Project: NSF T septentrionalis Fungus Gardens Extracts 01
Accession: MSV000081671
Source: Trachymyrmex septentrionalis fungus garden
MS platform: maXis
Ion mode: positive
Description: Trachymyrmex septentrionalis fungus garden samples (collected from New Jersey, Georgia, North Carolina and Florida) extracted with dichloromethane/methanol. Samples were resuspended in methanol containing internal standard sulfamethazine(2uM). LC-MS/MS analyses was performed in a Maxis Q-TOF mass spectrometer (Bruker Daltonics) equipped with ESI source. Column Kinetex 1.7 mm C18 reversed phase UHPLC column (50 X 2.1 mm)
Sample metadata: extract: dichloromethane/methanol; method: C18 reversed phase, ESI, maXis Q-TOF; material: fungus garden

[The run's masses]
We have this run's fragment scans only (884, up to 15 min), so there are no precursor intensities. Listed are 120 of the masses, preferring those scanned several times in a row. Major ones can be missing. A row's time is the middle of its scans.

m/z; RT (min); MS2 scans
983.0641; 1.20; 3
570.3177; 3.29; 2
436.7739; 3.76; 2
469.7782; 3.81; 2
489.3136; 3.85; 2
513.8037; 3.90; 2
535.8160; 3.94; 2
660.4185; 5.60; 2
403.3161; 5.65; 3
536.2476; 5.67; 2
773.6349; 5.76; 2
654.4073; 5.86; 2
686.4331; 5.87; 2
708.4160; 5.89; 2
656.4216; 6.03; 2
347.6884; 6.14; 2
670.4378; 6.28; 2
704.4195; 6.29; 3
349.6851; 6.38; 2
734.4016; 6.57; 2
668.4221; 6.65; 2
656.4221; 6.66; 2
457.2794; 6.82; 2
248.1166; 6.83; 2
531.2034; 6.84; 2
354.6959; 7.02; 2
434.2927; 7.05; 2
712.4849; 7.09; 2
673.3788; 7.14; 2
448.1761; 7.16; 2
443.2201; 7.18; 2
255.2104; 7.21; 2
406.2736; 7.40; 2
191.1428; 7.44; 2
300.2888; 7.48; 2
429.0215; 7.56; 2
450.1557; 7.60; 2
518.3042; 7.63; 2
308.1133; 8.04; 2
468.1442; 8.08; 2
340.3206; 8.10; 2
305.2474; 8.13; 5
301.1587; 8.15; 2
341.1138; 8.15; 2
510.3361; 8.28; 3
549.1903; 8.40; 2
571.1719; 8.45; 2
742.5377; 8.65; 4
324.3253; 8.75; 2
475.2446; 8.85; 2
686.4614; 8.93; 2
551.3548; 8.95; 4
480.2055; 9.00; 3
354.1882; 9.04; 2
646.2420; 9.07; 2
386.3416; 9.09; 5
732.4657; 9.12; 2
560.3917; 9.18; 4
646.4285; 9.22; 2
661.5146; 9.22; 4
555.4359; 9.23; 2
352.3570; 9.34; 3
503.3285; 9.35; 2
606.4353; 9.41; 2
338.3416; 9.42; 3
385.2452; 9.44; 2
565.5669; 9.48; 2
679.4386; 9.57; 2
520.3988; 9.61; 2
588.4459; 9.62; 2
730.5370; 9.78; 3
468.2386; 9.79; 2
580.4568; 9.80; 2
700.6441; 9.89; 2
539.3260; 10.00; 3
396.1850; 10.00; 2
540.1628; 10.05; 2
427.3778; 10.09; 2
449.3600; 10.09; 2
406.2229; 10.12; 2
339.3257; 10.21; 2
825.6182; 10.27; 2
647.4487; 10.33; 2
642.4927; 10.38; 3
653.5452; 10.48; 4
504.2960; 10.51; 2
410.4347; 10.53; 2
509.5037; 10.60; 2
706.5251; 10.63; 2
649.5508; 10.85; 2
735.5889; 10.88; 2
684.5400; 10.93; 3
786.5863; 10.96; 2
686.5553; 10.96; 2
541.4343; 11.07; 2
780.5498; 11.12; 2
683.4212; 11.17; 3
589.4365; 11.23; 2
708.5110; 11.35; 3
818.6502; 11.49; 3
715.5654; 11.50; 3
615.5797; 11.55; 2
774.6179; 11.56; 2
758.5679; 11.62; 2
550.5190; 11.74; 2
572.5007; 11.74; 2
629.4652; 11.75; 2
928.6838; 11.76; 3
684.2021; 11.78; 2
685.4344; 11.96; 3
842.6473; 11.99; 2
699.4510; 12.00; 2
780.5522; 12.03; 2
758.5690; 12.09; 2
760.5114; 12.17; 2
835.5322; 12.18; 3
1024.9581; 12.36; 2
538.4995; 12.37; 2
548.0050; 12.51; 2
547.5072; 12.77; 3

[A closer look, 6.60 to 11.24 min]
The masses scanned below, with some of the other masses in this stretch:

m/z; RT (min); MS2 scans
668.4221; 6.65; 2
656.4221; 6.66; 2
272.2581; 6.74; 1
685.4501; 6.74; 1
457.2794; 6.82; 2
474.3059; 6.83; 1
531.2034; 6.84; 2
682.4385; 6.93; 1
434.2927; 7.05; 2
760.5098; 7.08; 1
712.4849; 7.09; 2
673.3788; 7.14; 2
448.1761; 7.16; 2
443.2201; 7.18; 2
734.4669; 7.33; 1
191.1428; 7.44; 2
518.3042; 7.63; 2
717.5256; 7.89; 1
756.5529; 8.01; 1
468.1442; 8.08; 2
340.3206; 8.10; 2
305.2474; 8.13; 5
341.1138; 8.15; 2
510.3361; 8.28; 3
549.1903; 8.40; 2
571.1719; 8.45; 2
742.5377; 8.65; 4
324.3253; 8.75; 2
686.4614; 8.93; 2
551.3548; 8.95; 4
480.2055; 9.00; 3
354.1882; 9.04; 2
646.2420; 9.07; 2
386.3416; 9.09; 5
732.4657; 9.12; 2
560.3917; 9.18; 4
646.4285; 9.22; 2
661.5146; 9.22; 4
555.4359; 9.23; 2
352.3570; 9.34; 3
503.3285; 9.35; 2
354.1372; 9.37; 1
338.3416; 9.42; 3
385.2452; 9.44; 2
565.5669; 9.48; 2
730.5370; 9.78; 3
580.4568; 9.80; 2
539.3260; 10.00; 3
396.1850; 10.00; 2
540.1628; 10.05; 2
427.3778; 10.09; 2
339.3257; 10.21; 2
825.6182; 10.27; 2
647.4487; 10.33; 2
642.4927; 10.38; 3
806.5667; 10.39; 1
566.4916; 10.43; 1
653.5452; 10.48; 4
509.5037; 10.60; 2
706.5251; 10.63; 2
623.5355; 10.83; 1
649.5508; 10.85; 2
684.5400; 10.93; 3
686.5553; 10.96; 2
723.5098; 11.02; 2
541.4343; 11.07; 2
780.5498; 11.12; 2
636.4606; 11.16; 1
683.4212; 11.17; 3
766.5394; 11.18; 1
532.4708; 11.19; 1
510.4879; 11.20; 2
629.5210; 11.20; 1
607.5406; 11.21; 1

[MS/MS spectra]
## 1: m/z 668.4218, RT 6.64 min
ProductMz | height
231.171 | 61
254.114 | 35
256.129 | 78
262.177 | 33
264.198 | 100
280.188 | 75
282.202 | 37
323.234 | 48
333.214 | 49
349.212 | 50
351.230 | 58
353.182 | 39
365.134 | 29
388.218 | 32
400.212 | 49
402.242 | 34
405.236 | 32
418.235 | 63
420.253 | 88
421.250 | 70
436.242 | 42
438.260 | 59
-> Best ion formula, uncertain: C33H58N5O9+. (p = 0.54).
Annotated peaks: 231.171 C11H23N2O3+; 254.114 C11H16N3O4+; 256.129 C11H18N3O4+; 282.202 C11H28N3O5+; 323.234 C18H31N2O3+; 349.212 C19H29N2O4+; 353.182 C16H25N4O5+; 365.134 C17H21N2O7+; 388.218 C16H30N5O6+; 436.242 C22H34N3O6+; 438.260 C22H36N3O6+
Chance of each structure for C33H57N5O9 [M+H]+: Stephensiolide F, CCCCCCC=CCCCC(=O)NC1C(=O)NC(CO)C(=O)NC(CO)C(=O)NC(C(C)C)C(=O)NC(C(C)CC)C(=O)OC1C: 29%; something else: 71%

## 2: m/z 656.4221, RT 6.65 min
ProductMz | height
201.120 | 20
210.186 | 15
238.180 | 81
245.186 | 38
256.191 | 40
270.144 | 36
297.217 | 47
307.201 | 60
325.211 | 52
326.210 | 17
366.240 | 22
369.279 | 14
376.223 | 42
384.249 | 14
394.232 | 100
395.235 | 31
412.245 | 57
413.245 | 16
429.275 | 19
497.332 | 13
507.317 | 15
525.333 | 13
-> Best ion formula, uncertain: C32H58N5O9+. A better scan would help confirm this. (p = 0.76).
Annotated peaks: 210.186 C13H24NO+; 238.180 C14H24NO2+; 245.186 C12H25N2O3+; 256.191 C14H26NO3+; 270.144 C12H20N3O4+; 297.217 C16H29N2O3+; 307.201 C17H27N2O3+; 325.211 C17H29N2O4+; 326.210 C21H28NO2+; 366.240 C19H32N3O4+; 369.279 C25H37O2+; 376.223 C20H30N3O4+; 384.249 C19H34N3O5+; 394.232 C20H32N3O5+; 497.332 C25H45N4O6+; 507.317 C26H43N4O6+; 525.333 C31H45N2O5+
Chance of each structure for C32H57N5O9 [M+H]+: Stephensiolide G, CCCCCCCCCCCC(=O)NC1C(=O)NC(CO)C(=O)NC(CO)C(=O)NC(C(C)C)C(=O)NC(C(C)C)C(=O)OC1C: 21%; something else: 79%

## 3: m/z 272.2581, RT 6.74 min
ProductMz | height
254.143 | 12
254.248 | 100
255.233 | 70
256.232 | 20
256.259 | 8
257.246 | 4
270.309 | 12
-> C16H34NO2+; most likely C16H33NO2 as [M+H]+. No structure assigned. (p = 0.73).
Annotated peaks: 254.248 C16H32NO+ (H2O lost); 255.233 C16H31O2+ (NH3 lost)

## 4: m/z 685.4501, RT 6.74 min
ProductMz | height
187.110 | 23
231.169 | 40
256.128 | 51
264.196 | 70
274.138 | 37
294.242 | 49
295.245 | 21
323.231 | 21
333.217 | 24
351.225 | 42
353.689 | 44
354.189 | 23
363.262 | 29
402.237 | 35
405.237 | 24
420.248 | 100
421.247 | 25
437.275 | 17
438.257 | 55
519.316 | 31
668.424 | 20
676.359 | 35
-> C33H61N6O9+; most likely C33H57N5O9 as [M+NH4]+. No structure assigned. (p = 0.97). Class: Peptidomimetics.
Annotated peaks: 187.110 C11H13N3+•; 231.169 C11H23N2O3+; 264.196 C16H26NO2+; 274.138 C9H18N6O4+•; 294.242 C18H32NO2+; 333.217 C19H29N2O3+; 402.237 C19H34N2O7+•; 421.247 C23H35NO6+•; 668.424 C33H58N5O9+ (NH3 lost)
Chance of each structure for C33H57N5O9 [M+NH4]+: Stephensiolide F, CCCCCCC=CCCCC(=O)NC1C(=O)NC(CO)C(=O)NC(CO)C(=O)NC(C(C)C)C(=O)NC(C(C)CC)C(=O)OC1C: 16%; something else: 84%

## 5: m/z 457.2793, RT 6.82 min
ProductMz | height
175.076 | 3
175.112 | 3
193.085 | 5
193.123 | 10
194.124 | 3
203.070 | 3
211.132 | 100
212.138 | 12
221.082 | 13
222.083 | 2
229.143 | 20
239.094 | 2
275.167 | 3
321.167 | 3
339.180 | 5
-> The ion is C24H41O8+. (p = 0.97).
Annotated peaks: 193.085 C11H13O3+; 193.123 C12H17O2+; 211.132 C12H19O3+; 229.143 C12H21O4+; 339.180 C18H27O6+

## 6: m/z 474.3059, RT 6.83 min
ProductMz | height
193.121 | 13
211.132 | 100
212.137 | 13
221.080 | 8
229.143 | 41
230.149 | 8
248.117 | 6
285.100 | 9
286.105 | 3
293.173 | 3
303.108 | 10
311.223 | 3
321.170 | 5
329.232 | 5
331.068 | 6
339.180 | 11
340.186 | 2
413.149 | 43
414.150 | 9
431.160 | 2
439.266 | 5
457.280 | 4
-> C24H44NO8+; most likely C24H40O8 as [M+NH4]+. No structure assigned. (p = 0.98).
Annotated peaks: 193.121 C12H17O2+; 211.132 C12H19O3+; 221.080 C12H13O4+; 229.143 C12H21O4+; 303.108 C13H19O8+; 329.232 C18H33O5+

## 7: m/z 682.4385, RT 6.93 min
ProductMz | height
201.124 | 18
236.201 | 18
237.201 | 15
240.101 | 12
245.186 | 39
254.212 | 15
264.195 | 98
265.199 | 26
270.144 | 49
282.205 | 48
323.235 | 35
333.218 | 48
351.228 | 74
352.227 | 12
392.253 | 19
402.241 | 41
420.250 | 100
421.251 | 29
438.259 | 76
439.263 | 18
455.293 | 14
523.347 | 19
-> C34H60N5O9+; most likely C34H59N5O9 as [M+H]+. No structure assigned. (p = 0.98). Class: Peptidomimetics.
Annotated peaks: 236.201 C15H26NO+; 240.101 C15H14NO2+; 245.186 C12H25N2O3+; 254.212 C15H28NO2+; 264.195 C16H26NO2+; 270.144 C12H20N3O4+; 282.205 C16H28NO3+; 333.218 C19H29N2O3+; 351.228 C19H31N2O4+; 352.227 C23H30NO2+; 392.253 C21H34N3O4+; 402.241 C24H34O5+•; 420.250 C22H34N3O5+; 438.259 C22H36N3O6+; 523.347 C27H47N4O6+
Chance of each structure for C34H59N5O9 [M+H]+: CCCCCCC=CCCCC(=O)NC1C(=O)NC(CO)C(=O)NC(CO)C(=O)NC(C(C)CC)C(=O)NC(C(C)CC)C(=O)OC1C (in silico): 10%; something else: 90%

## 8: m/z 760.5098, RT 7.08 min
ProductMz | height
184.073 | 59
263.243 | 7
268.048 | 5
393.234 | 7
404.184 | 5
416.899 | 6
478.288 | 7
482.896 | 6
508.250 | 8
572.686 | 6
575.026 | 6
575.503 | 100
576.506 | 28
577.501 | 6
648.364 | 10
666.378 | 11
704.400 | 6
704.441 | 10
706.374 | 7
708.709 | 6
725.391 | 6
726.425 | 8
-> PS 34:2, C40H74NO10P, [M+H]+; phosphatidylserine by its class-specific fragments.
Annotated peaks: 575.503 C37H67O4+; 577.501 C33H69O7+

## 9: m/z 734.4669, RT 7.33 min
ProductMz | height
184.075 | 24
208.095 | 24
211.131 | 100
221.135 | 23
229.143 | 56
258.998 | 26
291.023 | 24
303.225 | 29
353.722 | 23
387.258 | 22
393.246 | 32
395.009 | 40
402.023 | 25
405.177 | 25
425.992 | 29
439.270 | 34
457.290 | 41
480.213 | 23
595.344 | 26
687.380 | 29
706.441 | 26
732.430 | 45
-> Best ion formula, uncertain: C37H68NO13+. This ion alone may not settle the call.

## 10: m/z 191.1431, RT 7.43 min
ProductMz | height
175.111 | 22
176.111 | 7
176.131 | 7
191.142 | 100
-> The ion is C13H19O+. (p = 0.99).
Annotated peaks: 175.111 C12H15O+ (CH4 lost); 191.142 precursor

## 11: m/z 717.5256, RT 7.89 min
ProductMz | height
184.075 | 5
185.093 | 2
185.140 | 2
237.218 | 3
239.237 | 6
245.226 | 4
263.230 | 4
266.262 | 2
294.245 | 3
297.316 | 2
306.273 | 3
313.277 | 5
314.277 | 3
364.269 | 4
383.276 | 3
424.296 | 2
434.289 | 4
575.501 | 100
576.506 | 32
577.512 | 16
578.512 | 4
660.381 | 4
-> The ion is C39H75NO8P+. What was isolated is the M+1 isotope of that ion. (p = 0.95)

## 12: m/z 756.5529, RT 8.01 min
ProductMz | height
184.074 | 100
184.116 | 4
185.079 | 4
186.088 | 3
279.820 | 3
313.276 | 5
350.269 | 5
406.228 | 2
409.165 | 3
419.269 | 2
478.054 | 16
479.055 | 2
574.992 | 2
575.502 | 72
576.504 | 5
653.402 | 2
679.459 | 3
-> [M+H]+ of PC 34:3, C42H78NO8P (rule-based lipid annotation). Sum composition; the individual chains are not resolved.
Annotated peaks: 184.074 C5H15NO4P+; 350.269 C21H36NO3+; 575.502 C37H67O4+

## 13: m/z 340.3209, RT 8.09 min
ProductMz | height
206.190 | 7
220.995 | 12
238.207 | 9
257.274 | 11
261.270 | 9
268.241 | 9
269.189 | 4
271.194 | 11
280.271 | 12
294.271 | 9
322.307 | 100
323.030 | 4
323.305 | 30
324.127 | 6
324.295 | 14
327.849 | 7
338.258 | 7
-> The ion is C21H42NO2+. A better scan would help confirm this.

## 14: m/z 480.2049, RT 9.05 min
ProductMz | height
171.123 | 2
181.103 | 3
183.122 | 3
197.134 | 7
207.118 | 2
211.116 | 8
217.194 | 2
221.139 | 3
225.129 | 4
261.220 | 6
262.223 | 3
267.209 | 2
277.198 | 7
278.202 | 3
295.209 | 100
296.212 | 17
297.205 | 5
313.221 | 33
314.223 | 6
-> Best ion formula, uncertain: C25H38NO2S3+. (p = 0.58).
Annotated peaks: 261.220 C18H29O+; 277.198 C18H29S+; 295.209 C18H31OS+

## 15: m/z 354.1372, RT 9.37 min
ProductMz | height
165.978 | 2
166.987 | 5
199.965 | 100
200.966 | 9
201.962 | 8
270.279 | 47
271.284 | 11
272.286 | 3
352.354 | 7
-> Best ion formula, uncertain: C18H28NS3+. (p = 0.55).
Annotated peaks: 199.965 C7H6NS3+

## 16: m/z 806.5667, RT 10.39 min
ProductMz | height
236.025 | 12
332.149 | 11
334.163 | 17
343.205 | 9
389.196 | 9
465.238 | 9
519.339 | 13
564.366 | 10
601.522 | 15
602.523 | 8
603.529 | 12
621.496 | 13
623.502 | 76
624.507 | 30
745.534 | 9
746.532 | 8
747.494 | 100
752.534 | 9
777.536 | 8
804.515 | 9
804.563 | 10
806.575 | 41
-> Best ion formula, uncertain: C44H82NNaO8P+. A better scan would help confirm this. (p = 0.72).
Annotated peaks: 332.149 C18H22NO5+; 343.205 C25H27O+; 465.238 C23H39NaO6P+; 564.366 C28H55NO8P+; 603.529 C37H72NaO4+; 747.494 C41H73NaO8P+ (C3H9N lost); 777.536 C43H79NaO8P+ (CH3N lost); 806.575 precursor

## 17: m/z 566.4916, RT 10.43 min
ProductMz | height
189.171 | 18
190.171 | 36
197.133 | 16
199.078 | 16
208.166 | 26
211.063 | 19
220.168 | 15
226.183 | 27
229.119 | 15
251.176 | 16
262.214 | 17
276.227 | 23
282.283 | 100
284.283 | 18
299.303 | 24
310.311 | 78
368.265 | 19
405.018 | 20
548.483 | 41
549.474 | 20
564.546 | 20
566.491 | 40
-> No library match. No formula scored well. Precursor loses H2O to 548.483.

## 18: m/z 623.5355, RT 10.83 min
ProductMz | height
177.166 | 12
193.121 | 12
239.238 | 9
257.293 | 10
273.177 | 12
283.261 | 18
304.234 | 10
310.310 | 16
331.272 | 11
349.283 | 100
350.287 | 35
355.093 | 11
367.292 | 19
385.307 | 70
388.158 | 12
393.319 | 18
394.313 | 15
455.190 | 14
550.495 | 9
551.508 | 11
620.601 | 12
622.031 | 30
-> Best ion formula, uncertain: C37H71N2O5+.

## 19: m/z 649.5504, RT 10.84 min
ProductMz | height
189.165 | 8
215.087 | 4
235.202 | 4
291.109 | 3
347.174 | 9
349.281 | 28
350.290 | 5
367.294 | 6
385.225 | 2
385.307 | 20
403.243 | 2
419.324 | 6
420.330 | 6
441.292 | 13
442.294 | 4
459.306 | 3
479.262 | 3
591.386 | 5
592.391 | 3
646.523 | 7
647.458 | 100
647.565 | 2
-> The ion is C39H73N2O5+. A better scan would help confirm this. Some main peaks are unassigned, so the spectrum may be mixed.

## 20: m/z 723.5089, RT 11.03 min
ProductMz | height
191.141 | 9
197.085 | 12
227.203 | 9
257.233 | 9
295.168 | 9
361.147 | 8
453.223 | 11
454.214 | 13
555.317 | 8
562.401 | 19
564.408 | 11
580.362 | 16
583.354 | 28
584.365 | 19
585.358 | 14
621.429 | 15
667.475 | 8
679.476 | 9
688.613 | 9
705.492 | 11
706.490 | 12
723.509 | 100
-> Best ion formula, uncertain: C45H72O5P+. This ion alone may not settle the call.

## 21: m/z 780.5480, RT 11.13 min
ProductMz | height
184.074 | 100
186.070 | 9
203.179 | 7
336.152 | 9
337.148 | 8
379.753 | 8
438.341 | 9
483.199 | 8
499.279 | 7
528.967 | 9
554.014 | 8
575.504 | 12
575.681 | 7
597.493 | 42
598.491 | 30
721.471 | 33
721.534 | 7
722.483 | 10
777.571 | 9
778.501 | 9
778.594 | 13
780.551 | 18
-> Best ion formula, uncertain: C42H80NNaO8P+.

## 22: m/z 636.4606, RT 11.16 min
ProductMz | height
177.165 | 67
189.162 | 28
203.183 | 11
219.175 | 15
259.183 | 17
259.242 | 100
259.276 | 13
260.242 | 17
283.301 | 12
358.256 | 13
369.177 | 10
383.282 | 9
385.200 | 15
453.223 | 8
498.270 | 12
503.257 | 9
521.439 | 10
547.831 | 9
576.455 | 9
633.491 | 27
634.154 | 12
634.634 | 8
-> Best ion formula, uncertain: C40H62NO5+.

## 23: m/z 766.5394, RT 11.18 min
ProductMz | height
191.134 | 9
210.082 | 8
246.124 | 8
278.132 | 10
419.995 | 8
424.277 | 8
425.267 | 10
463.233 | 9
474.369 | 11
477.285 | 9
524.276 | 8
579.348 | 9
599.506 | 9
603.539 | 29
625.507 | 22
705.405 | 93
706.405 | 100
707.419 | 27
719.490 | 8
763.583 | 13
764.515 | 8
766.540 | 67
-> Best ion formula, uncertain: C43H77NO8P+. A better scan would help confirm this. Some main peaks are unassigned, so the spectrum may be mixed.

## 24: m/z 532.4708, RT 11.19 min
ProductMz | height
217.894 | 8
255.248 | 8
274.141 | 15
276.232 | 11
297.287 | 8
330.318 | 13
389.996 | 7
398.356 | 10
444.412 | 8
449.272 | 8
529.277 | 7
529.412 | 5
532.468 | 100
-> Best ion formula, uncertain: C32H63NNaO3+. This ion alone may not settle the call.

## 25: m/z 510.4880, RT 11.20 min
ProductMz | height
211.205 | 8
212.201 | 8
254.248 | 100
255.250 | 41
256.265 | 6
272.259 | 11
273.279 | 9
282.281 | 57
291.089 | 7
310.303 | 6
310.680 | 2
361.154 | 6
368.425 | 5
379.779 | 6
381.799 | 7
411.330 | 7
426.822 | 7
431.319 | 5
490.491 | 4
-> Best ion formula, uncertain: C32H64NO3+. A better scan would help confirm this. (p = 0.81).
Annotated peaks: 211.205 C14H27O+; 212.201 C13H26NO+; 254.248 C16H32NO+; 272.259 C16H34NO2+; 273.279 C17H37O2+; 368.425 C25H54N+

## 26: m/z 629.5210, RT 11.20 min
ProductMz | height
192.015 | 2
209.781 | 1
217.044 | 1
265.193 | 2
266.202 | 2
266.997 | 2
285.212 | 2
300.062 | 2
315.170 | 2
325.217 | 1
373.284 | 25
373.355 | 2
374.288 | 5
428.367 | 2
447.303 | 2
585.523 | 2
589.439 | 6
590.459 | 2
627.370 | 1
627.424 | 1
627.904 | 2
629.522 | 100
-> Best ion formula, uncertain: C37H70N2NaO4+. This ion alone may not settle the call.

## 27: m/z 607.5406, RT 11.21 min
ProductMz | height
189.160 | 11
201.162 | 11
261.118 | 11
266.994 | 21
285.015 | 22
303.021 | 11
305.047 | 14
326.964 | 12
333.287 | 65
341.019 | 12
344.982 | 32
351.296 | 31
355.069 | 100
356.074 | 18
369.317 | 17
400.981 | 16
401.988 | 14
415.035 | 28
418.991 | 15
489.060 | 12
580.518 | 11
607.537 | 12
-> Best ion formula, uncertain: C37H71N2O4+. A better scan would help confirm this. Some main peaks are unassigned, so the spectrum may be mixed.

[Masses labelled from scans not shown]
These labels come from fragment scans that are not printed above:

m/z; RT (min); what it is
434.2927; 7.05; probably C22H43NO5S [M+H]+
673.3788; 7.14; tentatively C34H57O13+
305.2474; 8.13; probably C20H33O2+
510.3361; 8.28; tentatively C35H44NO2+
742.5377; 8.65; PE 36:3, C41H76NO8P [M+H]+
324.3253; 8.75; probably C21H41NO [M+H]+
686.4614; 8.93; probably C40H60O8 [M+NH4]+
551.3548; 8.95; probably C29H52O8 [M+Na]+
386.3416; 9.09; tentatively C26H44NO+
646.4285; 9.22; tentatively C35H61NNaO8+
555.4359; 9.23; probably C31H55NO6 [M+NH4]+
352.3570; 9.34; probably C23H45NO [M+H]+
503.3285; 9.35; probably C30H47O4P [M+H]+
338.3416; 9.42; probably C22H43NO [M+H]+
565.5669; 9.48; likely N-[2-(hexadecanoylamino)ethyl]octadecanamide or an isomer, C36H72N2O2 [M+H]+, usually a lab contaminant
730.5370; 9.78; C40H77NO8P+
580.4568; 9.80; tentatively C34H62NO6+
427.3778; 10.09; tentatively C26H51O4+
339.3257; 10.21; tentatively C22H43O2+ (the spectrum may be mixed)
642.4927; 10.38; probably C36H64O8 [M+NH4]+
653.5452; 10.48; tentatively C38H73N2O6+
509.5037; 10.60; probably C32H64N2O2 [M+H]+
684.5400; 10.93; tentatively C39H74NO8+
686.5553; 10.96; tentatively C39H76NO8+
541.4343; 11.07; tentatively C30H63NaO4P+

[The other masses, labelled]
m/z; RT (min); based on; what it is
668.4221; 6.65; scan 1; tentatively C33H58N5O9+
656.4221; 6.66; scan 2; tentatively C32H58N5O9+
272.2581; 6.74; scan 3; probably C16H33NO2 [M+H]+
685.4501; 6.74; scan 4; probably C33H57N5O9 [M+NH4]+
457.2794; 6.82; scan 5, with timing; probably [M+H]+ of the molecule that gives 474.3059 (C24H40O8)
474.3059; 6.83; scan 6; probably C24H40O8 [M+NH4]+
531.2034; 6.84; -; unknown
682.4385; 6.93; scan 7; probably C34H59N5O9 [M+H]+
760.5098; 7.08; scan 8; PS 34:2, C40H74NO10P [M+H]+
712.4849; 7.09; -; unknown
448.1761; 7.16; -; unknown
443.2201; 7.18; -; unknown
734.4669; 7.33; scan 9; tentatively C37H68NO13+
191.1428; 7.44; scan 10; C13H19O+
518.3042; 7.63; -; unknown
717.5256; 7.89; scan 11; perhaps an isotope peak of C39H75NO8P+
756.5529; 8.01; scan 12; PC 34:3, C42H78NO8P [M+H]+
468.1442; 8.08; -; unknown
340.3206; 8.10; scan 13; probably C21H42NO2+
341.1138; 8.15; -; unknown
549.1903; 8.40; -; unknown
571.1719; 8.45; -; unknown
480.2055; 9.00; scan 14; tentatively C25H38NO2S3+
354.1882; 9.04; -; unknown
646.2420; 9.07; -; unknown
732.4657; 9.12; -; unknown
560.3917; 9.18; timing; probably [M+Na]+ of the molecule that gives 555.4359 (C31H55NO6)
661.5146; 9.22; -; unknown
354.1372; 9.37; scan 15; tentatively C18H28NS3+
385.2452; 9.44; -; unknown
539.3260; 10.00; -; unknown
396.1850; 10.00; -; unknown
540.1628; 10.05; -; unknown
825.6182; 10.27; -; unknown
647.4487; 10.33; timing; probably [M+Na]+ of the molecule that gives 642.4927 (C36H64O8)
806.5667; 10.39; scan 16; tentatively C44H82NNaO8P+
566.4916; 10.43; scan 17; unknown
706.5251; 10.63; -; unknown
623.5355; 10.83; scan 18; tentatively C37H71N2O5+
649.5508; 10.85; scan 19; probably C39H73N2O5+ (the spectrum may be mixed)
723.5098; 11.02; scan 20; tentatively C45H72O5P+
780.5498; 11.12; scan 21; tentatively C42H80NNaO8P+
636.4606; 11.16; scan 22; tentatively C40H62NO5+
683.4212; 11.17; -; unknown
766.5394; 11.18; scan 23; tentatively C43H77NO8P+ (the spectrum may be mixed)
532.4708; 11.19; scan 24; tentatively C32H63NNaO3+
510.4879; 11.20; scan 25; tentatively C32H64NO3+
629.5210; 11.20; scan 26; tentatively C37H70N2NaO4+
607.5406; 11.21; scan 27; tentatively C37H71N2O4+ (the spectrum may be mixed)

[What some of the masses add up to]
- At 6.83 min, 2 masses probably come from one molecule, C24H40O8: 474.3059 [M+NH4]+ and 457.2794 [M+H]+.
- At 9.23 min, 2 masses probably come from one molecule, C31H55NO6: 555.4359 [M+NH4]+ and 560.3917 [M+Na]+.
- At 10.38 min, 2 masses probably come from one molecule, C36H64O8: 642.4927 [M+NH4]+ and 647.4487 [M+Na]+.